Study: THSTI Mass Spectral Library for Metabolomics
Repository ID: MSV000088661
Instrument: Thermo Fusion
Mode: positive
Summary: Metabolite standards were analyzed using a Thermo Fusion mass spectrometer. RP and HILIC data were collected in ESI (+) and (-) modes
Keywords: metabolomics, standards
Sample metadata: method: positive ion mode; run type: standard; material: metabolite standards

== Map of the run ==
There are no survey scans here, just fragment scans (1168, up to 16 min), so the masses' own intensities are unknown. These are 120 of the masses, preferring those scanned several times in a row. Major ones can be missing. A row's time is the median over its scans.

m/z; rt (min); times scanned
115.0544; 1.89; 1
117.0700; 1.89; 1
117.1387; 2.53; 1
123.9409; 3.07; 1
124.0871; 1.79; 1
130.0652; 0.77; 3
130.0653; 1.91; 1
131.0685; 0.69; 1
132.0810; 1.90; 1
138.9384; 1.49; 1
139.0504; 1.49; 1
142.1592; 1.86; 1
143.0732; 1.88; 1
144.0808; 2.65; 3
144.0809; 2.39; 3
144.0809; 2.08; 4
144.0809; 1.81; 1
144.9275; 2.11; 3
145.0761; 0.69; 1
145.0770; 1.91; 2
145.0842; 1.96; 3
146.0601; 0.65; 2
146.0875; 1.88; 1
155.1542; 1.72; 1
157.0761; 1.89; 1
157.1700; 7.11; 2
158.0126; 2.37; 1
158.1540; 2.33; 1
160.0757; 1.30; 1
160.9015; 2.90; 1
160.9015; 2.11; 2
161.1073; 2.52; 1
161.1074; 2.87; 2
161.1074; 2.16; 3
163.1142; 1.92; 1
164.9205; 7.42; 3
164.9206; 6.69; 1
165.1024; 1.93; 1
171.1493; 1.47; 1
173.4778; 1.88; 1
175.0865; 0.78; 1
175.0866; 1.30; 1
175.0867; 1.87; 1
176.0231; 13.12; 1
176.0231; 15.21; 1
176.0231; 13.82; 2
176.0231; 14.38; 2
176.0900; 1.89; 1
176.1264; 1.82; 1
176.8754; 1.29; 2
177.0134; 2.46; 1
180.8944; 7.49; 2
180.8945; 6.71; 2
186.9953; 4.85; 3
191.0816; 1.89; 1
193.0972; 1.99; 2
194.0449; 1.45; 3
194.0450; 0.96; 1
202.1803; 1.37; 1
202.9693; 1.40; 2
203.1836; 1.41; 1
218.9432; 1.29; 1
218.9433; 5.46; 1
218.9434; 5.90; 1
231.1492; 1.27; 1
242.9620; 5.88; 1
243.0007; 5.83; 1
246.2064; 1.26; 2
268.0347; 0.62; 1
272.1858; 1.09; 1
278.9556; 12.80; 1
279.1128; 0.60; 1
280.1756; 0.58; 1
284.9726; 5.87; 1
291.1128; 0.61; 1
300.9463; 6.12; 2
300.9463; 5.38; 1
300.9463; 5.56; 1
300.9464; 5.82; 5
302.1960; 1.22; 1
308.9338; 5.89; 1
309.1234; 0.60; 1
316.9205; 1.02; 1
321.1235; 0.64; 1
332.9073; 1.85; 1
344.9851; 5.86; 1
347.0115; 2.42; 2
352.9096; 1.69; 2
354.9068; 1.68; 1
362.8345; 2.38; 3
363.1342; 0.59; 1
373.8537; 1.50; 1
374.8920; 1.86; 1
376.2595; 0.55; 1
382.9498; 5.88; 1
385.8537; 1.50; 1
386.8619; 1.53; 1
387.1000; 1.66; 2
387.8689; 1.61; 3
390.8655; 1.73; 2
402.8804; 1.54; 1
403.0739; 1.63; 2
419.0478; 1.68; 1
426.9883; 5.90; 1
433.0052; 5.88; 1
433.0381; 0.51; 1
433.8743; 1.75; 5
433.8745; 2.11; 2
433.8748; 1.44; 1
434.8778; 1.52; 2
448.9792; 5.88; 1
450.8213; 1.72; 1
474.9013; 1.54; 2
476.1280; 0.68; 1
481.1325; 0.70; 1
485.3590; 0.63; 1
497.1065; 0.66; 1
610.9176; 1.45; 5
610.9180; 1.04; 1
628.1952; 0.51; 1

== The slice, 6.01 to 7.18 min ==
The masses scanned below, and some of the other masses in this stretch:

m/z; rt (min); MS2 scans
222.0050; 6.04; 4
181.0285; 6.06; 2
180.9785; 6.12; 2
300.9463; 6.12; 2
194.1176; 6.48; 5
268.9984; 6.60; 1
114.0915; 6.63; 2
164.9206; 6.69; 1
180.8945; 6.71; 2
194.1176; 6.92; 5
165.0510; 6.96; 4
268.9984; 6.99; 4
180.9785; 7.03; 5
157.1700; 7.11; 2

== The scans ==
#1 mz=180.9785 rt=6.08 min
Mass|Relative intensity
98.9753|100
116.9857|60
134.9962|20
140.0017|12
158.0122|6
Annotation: Likely inorganic or metal-containing ion.

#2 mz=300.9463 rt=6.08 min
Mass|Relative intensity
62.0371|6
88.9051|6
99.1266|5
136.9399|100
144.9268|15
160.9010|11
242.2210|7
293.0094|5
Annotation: Likely salt cluster ion: C6H9O6Na2K2+. This scan alone may not settle the call.

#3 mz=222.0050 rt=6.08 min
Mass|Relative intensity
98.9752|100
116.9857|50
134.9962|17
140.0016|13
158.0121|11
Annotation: Likely calcium adduct ion: CaC6H9NO4Na+.

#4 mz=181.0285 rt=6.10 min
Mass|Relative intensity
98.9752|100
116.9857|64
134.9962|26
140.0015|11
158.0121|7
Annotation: Likely calcium adduct ion: CaC6H9N2O2+.

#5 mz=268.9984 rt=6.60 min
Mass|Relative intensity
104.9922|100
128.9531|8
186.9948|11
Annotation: Likely salt cluster ion: C6H9O6Na4+.

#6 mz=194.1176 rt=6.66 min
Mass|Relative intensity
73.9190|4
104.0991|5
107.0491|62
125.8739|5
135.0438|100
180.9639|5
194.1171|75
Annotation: Composition C11H16NO2+; not identified further.
Possible structures (probability):
(4-carboxyphenyl)methyl-trimethylazanium, C[N+](C)(C)Cc1ccc(C(=O)O)cc1 as [M]+, p=0.14
2-phenyl-2-(trimethylazaniumyl)acetate, C[N+](C)(C)C(C(=O)[O-])c1ccccc1 as [M+H]+, p=0.03
C[N+](C)(C)CC(=O)c1ccc(O)cc1 as [M]+ (in silico), p=0.03
not listed, p=0.80

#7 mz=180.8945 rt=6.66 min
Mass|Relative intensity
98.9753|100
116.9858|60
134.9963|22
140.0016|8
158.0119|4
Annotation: Likely inorganic or metal-containing ion.

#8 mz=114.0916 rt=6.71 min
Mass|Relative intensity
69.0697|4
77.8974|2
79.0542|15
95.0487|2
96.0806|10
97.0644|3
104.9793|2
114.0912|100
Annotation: Composition C6H12NO+; not identified further.

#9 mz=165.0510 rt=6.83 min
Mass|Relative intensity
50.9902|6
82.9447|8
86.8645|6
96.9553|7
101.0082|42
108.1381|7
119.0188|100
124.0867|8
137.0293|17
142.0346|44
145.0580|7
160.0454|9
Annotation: Likely magnesium adduct ion: MgC6H9N2O2+.

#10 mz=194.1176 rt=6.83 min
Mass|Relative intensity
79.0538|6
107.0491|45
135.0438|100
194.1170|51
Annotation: Composition C11H16NO2+; not identified further.

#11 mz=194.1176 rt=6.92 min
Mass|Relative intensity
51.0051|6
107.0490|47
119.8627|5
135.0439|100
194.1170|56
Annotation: Assigned product ions: 135.0439 C8H7O2+, 107.0490 C7H7O+. Composition C11H16NO2+; not identified further.

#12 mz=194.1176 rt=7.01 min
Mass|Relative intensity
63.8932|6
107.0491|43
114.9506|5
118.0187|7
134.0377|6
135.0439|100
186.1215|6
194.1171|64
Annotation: Composition C11H16NO2+; not identified further.

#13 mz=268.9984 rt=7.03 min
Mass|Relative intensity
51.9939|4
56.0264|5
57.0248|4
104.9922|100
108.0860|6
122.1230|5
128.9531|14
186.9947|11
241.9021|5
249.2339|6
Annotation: Likely salt cluster ion: C6H9O6Na4+.

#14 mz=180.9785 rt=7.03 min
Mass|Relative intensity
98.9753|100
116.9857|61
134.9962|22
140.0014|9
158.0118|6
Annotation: Likely inorganic or metal-containing ion.

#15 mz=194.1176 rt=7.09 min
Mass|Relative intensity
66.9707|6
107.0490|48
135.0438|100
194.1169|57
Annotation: Assigned product ions: 135.0438 C8H7O2+, 107.0490 C7H7O+. Composition C11H16NO2+; not identified further.

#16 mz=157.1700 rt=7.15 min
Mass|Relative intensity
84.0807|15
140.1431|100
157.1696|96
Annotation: Peaks explained: 140.1431 C9H18N+, 84.0807 C5H10N+. Likely formula C9H20N2 ([M+H]+, ion C9H21N2+).
Possible structures for C9H20N2 [M+H]+ (probability):
1-(2-methylpropyl)piperidin-4-amine, CC(C)CN1CCC(N)CC1, p=0.25
not listed, p=0.75

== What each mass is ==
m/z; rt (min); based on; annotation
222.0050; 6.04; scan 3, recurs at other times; probably a calcium adduct ion (perhaps background, or a peak's tail)
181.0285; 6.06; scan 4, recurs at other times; probably a calcium adduct ion (perhaps background, or a peak's tail)
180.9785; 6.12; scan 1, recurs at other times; probably an inorganic or metal-containing ion (perhaps background, or a peak's tail)
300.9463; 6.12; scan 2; probably a salt cluster ion
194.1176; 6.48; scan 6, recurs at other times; C11H16NO2+ (perhaps background, or a peak's tail)
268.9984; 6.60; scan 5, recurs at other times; probably a salt cluster ion (perhaps background, or a peak's tail)
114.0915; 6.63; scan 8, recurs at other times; C6H12NO+ (perhaps background, or a peak's tail)
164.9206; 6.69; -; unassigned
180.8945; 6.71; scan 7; probably an inorganic or metal-containing ion
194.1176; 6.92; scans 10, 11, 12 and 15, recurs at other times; C11H16NO2+ (perhaps background, or a peak's tail)
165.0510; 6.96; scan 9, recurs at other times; probably a magnesium adduct ion (perhaps background, or a peak's tail)
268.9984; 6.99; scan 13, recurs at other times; probably a salt cluster ion (perhaps background, or a peak's tail)
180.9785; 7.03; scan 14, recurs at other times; probably an inorganic or metal-containing ion (perhaps background, or a peak's tail)
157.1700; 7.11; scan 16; probably C9H20N2 [M+H]+